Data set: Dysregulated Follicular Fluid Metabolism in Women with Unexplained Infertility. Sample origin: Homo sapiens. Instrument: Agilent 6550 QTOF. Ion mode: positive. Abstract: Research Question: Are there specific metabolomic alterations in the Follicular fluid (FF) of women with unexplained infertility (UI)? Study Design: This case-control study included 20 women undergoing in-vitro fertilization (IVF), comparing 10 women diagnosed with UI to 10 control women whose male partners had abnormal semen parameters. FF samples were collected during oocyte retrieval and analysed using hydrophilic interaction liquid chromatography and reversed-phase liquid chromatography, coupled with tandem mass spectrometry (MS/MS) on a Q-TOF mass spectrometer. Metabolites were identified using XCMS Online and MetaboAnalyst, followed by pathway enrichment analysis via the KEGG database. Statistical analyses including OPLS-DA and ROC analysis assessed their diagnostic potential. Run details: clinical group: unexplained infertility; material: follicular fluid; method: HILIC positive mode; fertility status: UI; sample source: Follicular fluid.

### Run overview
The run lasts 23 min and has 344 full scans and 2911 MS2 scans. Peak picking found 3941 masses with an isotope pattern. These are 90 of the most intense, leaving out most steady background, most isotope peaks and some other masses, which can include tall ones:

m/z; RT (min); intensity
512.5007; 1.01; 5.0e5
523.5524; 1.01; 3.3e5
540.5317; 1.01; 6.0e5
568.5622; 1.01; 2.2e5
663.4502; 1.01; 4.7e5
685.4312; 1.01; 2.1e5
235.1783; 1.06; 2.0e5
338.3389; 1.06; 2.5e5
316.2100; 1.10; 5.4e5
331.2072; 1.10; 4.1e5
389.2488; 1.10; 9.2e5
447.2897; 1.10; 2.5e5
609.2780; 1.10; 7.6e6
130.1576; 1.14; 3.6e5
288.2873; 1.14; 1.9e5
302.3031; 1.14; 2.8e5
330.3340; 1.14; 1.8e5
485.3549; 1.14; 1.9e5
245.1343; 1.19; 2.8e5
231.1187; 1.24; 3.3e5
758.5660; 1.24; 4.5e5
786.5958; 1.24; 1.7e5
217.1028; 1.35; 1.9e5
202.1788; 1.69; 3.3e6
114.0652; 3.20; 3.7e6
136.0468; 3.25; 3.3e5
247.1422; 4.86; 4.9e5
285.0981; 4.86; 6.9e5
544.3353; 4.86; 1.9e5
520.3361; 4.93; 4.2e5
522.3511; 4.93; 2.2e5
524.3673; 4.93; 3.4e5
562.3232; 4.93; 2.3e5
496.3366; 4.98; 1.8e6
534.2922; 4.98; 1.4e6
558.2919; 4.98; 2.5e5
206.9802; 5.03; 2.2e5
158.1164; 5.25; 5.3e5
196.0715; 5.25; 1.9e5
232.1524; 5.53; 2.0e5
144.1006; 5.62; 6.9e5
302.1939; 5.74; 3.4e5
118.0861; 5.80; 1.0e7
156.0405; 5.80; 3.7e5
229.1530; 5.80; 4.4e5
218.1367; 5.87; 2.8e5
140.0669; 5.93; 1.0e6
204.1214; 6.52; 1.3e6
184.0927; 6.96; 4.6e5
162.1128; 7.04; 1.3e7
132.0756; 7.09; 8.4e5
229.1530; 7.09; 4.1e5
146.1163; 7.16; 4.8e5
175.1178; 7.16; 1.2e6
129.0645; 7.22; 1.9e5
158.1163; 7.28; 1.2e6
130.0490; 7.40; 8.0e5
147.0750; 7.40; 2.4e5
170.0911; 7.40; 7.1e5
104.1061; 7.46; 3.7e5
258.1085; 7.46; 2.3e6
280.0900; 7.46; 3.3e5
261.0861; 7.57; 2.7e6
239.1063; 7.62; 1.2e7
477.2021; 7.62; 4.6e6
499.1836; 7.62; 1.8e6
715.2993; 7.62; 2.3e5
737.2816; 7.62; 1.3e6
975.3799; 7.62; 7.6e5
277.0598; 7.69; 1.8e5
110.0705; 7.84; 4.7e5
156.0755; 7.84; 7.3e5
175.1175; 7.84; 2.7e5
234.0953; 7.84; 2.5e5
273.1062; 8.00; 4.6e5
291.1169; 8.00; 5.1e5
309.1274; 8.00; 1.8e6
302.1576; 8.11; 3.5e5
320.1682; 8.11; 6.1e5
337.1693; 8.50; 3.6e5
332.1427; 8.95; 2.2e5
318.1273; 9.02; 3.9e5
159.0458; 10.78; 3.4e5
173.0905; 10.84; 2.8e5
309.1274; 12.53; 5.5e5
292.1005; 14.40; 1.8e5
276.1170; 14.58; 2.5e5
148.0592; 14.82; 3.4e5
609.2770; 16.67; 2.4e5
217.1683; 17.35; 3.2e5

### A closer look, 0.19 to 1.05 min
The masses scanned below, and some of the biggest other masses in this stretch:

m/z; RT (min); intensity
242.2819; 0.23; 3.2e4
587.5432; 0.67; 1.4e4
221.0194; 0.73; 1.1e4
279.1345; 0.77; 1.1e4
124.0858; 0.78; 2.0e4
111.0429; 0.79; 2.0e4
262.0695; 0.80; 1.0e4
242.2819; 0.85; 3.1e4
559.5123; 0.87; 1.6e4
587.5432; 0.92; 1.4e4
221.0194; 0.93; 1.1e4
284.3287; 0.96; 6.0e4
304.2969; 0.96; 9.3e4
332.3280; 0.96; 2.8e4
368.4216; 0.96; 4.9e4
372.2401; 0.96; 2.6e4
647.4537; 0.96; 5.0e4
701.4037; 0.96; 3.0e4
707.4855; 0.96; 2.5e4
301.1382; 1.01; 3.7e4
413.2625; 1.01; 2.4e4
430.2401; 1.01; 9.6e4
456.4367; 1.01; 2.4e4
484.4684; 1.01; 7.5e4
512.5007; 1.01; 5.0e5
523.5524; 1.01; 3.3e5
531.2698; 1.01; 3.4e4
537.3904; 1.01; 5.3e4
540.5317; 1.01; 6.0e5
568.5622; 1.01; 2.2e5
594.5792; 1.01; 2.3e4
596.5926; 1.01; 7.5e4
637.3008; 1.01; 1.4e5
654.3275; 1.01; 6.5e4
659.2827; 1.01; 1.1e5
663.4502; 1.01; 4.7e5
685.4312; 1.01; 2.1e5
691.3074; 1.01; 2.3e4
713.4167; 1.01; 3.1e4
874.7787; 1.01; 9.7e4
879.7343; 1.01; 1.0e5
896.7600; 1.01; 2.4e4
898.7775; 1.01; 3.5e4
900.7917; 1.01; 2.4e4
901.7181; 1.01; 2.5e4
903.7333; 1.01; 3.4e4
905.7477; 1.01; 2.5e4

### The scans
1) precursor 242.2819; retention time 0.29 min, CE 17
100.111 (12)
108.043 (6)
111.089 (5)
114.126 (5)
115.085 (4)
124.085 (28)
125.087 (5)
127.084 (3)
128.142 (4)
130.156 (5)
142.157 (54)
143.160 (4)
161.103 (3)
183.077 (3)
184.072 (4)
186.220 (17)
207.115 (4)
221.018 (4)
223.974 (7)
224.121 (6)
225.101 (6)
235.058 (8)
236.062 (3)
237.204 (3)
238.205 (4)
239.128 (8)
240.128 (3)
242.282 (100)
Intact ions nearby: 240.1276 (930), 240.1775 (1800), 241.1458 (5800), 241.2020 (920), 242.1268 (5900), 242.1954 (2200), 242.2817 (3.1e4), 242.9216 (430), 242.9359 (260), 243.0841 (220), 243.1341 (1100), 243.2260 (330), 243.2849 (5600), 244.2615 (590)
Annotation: The ion is C16H36N+.
Peak assignments:
100.111 = C6H14N+
114.126 = C7H16N+
128.142 = C8H18N+
142.157 = C9H20N+
186.220 = C12H28N+ (loss of C4H8)
242.282 = precursor

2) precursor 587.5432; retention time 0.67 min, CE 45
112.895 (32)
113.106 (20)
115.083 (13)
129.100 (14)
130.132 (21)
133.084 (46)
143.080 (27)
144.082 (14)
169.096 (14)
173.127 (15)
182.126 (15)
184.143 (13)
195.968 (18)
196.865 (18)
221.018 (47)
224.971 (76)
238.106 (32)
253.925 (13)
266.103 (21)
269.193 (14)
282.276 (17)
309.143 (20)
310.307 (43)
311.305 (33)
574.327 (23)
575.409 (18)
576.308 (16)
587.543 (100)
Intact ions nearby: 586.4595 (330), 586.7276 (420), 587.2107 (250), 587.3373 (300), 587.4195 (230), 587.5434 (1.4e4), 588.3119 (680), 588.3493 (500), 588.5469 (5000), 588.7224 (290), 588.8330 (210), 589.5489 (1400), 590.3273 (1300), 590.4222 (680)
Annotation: The ion is C36H72N2NaO2+. This ion alone may not settle the call. Much of the strong signal is not assigned to this ion.

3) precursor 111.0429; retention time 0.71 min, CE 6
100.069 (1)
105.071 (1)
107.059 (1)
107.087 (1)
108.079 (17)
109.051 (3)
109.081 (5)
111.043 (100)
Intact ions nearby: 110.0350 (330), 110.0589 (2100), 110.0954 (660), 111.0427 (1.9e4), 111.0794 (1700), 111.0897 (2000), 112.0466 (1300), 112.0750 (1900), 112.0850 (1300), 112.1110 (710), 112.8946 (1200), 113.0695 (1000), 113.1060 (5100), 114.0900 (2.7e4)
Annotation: No confident formula. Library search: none.

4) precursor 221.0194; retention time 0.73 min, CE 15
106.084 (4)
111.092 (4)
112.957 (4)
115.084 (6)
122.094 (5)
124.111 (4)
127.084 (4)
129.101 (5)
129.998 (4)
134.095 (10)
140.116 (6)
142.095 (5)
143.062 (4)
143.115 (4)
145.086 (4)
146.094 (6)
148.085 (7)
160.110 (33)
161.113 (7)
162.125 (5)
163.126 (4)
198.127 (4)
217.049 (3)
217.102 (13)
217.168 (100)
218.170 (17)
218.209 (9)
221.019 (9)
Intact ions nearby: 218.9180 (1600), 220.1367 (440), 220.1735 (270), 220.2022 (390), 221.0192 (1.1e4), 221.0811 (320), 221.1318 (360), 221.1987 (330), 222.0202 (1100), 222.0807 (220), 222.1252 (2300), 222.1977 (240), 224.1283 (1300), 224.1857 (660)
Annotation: No confident formula. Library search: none.

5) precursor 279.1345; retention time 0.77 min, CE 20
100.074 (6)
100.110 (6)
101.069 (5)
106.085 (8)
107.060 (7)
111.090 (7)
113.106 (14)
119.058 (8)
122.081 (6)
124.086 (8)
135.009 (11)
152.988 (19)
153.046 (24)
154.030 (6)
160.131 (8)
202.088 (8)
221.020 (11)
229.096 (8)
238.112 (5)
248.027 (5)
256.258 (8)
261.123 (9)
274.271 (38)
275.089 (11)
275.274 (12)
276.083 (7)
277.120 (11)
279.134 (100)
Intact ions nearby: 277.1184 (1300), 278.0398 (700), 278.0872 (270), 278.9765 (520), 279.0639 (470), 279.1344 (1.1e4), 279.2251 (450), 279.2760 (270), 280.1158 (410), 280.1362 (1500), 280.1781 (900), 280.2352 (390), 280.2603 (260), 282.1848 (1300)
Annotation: Precursor loses H2O to 261.123. By mass alone: 113.106 C6H13N2+, 111.090 C6H11N2+, 106.085 C4H12NO2+. No confident formula. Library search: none.

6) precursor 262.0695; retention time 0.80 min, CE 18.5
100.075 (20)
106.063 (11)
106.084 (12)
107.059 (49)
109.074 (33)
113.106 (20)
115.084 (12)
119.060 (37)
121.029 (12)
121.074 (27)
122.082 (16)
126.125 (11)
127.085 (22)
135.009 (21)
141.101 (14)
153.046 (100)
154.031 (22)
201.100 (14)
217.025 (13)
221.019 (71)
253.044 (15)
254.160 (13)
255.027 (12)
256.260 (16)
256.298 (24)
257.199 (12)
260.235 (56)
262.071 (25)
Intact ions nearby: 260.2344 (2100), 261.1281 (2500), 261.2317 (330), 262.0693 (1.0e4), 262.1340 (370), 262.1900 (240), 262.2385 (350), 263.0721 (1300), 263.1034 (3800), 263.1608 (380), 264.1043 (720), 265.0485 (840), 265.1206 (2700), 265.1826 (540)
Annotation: By mass alone: 119.060 C7H7N2+, 113.106 C6H13N2+, 107.059 C6H7N2+, 106.084 C4H12NO2+. No confident formula. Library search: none.

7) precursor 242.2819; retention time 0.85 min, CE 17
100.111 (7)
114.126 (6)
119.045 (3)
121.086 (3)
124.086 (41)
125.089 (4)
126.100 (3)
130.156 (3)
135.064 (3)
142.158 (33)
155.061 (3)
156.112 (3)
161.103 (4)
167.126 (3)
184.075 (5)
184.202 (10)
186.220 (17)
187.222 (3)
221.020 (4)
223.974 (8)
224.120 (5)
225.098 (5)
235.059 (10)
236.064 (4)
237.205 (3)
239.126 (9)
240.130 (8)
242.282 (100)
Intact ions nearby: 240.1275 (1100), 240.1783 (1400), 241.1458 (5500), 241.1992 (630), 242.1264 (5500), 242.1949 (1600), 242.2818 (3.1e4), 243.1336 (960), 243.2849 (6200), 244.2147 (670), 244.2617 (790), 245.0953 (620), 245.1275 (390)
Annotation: Tentative composition C16H36N+.

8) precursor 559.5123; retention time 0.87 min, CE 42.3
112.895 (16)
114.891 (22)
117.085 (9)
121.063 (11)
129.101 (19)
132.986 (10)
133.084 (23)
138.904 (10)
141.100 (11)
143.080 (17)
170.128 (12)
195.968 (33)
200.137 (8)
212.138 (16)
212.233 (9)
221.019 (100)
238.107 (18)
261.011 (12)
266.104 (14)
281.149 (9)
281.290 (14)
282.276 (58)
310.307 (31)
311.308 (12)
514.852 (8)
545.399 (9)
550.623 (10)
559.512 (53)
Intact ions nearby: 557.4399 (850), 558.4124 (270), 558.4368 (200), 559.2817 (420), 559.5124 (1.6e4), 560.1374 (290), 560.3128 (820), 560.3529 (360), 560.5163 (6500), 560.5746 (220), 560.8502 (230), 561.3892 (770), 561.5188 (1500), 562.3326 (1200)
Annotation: The ion is C34H68N2NaO2+. This ion alone may not settle the call.

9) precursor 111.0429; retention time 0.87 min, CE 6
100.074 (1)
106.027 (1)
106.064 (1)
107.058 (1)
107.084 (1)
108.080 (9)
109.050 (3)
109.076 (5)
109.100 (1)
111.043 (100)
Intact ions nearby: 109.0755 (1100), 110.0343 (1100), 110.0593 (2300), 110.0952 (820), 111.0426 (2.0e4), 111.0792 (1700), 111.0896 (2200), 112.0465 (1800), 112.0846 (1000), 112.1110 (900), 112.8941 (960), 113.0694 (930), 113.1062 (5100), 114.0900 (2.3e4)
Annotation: No confident formula. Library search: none.

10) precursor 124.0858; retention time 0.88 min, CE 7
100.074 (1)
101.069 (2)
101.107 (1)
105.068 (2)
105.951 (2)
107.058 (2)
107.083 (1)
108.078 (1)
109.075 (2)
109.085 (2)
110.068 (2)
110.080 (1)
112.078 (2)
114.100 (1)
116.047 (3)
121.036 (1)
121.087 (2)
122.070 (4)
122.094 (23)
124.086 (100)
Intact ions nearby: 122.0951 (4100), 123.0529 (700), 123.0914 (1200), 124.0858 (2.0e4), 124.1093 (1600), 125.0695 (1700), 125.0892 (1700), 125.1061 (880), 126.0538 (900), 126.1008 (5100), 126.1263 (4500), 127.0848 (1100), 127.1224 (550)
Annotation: The ion is C6H10N3+. This ion alone may not settle the call.

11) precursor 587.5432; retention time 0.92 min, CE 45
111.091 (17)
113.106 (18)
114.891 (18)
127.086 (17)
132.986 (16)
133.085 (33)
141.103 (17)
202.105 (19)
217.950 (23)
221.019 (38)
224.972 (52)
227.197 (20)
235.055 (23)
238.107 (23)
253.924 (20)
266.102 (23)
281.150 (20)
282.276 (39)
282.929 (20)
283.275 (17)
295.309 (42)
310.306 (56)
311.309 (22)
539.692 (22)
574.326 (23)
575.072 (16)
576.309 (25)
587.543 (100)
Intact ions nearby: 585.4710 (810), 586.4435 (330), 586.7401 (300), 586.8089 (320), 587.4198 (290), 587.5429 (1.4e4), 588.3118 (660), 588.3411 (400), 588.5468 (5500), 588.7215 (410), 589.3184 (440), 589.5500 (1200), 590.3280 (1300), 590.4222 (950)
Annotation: The ion is C36H72N2NaO2+. This ion alone may not settle the call. Much of the strong signal is not assigned to this ion.

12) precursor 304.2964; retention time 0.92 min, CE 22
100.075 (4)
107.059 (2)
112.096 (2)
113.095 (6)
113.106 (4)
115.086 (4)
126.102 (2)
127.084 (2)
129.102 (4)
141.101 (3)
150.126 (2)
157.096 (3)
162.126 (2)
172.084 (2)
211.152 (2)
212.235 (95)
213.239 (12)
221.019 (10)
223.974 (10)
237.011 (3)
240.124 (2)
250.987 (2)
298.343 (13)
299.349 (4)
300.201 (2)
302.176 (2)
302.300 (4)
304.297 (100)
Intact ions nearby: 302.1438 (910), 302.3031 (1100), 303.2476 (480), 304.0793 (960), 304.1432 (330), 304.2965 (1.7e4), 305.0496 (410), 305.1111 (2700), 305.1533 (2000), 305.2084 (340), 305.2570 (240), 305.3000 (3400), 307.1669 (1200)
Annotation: [M]+ of C21H38N; a weak lead is Benzododecinium, CCCCCCCCCCCC[N+](C)(C)Cc1ccccc1 or something close to it.
Peak assignments:
212.235 = C14H30N+ (loss of C7H8)
304.297 = precursor
Structure candidates for C21H38N [M]+, most likely first:
Benzododecinium, CCCCCCCCCCCC[N+](C)(C)Cc1ccccc1: 0.35
something else: 0.65

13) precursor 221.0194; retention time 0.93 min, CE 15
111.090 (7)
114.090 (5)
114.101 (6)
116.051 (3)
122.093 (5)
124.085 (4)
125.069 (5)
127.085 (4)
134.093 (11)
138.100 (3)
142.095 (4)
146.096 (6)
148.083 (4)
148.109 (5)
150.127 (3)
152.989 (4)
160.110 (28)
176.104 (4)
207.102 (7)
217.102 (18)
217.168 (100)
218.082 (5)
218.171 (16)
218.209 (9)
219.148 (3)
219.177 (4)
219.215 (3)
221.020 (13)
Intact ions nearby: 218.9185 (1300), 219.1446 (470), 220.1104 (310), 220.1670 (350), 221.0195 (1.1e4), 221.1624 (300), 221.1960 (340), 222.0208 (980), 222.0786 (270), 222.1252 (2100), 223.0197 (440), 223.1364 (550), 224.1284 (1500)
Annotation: No confident formula. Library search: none.

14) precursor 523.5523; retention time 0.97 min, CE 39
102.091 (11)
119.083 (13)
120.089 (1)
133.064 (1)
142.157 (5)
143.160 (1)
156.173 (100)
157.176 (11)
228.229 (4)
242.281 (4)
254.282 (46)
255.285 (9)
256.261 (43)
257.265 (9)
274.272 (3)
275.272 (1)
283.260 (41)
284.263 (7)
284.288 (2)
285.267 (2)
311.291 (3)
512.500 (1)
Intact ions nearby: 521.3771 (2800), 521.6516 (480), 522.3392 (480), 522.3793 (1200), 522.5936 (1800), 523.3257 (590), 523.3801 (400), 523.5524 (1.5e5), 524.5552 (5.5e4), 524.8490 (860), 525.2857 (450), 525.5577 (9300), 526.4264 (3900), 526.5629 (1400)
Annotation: By mass alone: 156.173 C10H22N+, 142.157 C9H20N+. Ranked ion formulas (unconfirmed): C34H71N2O+, score 0.48. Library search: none.

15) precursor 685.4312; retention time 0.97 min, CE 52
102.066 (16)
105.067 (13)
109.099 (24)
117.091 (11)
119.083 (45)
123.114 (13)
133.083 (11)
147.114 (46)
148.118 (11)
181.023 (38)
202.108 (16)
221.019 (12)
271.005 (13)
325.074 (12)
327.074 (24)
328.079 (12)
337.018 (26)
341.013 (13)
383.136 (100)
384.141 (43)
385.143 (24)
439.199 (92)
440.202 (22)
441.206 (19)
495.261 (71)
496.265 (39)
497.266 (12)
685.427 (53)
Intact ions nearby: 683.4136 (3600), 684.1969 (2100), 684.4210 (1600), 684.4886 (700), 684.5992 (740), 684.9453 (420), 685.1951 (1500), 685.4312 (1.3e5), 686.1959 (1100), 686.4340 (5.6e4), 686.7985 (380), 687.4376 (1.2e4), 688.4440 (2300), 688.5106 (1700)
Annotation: [M+Na]+ of C42H63O4P, probably Tris(2,4-di-tert-butylphenyl)phosphate, CC(C)(C)c1ccc(OP(=O)(Oc2ccc(C(C)(C)C)cc2C(C)(C)C)Oc2ccc(C(C)(C)C)cc2C(C)(C)C)c(C(C)(C)C)c1. This ion alone may not settle the call.
Peak assignments:
328.079 = C16H18NaO4P+•
496.265 = C28H42NaO4P+•
685.427 = precursor

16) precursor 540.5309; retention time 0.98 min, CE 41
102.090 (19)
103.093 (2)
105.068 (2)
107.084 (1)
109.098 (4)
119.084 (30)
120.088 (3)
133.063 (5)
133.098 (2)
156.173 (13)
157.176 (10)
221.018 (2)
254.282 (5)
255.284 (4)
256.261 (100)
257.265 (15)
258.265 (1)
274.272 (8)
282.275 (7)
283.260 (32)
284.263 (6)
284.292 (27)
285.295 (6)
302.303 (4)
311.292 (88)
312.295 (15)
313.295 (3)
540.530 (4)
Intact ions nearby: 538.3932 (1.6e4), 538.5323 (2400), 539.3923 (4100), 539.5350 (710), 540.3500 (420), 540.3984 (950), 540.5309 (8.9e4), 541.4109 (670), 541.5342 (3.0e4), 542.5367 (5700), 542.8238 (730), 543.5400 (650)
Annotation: The ion is C34H70NO3+.
Peak assignments:
102.090 = C5H12NO+
119.084 = C9H11+
156.173 = C10H22N+
254.282 = C17H36N+
256.261 = C16H34NO+
274.272 = C16H36NO2+
282.275 = C18H36NO+
283.260 = C18H35O2+
284.292 = C18H38NO+
311.292 = C20H39O2+
540.530 = precursor

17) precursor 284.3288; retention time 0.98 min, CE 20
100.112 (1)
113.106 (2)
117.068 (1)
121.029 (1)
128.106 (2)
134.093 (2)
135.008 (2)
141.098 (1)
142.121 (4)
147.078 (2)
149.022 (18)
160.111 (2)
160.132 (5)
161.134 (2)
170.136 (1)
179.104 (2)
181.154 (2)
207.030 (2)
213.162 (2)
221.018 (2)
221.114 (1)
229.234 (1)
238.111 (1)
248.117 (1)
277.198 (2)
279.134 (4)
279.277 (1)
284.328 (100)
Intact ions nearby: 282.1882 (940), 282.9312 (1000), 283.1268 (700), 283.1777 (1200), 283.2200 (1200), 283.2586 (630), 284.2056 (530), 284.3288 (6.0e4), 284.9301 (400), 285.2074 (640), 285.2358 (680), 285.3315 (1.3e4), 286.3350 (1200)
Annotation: By mass alone: 100.112 C6H14N+. No confident formula. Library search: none.

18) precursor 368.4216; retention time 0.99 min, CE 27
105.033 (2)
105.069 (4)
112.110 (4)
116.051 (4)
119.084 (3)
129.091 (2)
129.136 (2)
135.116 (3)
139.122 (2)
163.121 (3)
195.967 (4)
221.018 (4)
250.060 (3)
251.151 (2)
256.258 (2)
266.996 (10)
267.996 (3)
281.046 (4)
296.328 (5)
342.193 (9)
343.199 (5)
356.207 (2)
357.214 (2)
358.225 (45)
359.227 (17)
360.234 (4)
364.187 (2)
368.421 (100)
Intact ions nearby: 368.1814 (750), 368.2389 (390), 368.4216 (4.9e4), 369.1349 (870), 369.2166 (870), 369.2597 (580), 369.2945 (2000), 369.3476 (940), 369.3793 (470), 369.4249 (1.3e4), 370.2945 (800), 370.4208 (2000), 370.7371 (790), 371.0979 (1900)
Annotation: The ion is C25H54N+. A better scan would help confirm this.

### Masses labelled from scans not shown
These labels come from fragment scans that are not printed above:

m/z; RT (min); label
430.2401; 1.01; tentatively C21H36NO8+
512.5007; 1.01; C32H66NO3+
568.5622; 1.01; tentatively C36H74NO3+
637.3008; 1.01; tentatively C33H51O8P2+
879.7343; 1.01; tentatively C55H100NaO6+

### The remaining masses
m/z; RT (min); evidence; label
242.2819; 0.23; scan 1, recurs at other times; C16H36N+ (perhaps background, or a peak's tail)
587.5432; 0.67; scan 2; probably C36H72N2NaO2+ (the spectrum may be mixed)
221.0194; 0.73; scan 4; no label
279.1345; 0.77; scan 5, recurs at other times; no label (perhaps background, or a peak's tail)
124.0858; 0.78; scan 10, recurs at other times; probably C6H10N3+ (perhaps background, or a peak's tail)
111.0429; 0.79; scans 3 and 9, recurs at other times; no label (perhaps background, or a peak's tail)
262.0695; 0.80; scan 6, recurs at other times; no label (perhaps background, or a peak's tail)
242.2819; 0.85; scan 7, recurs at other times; tentatively C16H36N+ (perhaps background, or a peak's tail)
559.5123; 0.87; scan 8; probably C34H68N2NaO2+
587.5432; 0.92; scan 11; probably C36H72N2NaO2+ (the spectrum may be mixed)
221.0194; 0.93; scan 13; no label
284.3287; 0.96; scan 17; no label
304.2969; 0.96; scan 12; tentatively Benzododecinium or an isomer, C21H38N [M]+, usually a lab contaminant
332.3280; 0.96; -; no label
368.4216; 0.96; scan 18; probably C25H54N+
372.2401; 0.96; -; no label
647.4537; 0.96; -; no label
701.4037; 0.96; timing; probably [M+K]+ of the molecule that gives 685.4312 (likely Tris(2,4-di-tert-butylphenyl)phosphate), usually a lab contaminant
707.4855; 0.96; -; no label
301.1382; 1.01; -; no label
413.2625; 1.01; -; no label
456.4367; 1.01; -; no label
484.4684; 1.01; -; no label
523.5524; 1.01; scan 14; no label
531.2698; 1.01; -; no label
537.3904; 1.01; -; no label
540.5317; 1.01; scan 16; C34H70NO3+
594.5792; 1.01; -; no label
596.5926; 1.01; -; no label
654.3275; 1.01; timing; probably [M+NH4]+ of the molecule that gives 637.3008 (tentatively C33H50O8P2)
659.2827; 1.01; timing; probably [M+Na]+ of the molecule that gives 637.3008 (tentatively C33H50O8P2)
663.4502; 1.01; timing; probably [M+H]+ of the molecule that gives 685.4312 (likely Tris(2,4-di-tert-butylphenyl)phosphate), usually a lab contaminant
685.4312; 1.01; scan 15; likely Tris(2,4-di-tert-butylphenyl)phosphate, C42H63O4P [M+Na]+, usually a lab contaminant
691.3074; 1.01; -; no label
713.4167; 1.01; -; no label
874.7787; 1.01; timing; probably [M+NH4]+ of the molecule that gives 879.7343 (tentatively C55H100O6)
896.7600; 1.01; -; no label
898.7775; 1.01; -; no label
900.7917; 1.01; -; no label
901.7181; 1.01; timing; probably [M+2Na-H]+ of the molecule that gives 879.7343 (tentatively C55H100O6)
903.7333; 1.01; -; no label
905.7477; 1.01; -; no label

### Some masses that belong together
- At 1.01 min, 3 masses probably come from one molecule, likely Tris(2,4-di-tert-butylphenyl)phosphate (C42H63O4P), usually a lab contaminant: 685.4312 [M+Na]+, 663.4502 [M+H]+ and 701.4037 [M+K]+.
- At 1.01 min, 3 masses probably come from one molecule, C33H50O8P2: 637.3008 [M+H]+, 659.2827 [M+Na]+ and 654.3275 [M+NH4]+.
- At 1.01 min, 3 masses probably come from one molecule, C55H100O6: 879.7343 [M+Na]+, 874.7787 [M+NH4]+ and 901.7181 [M+2Na-H]+.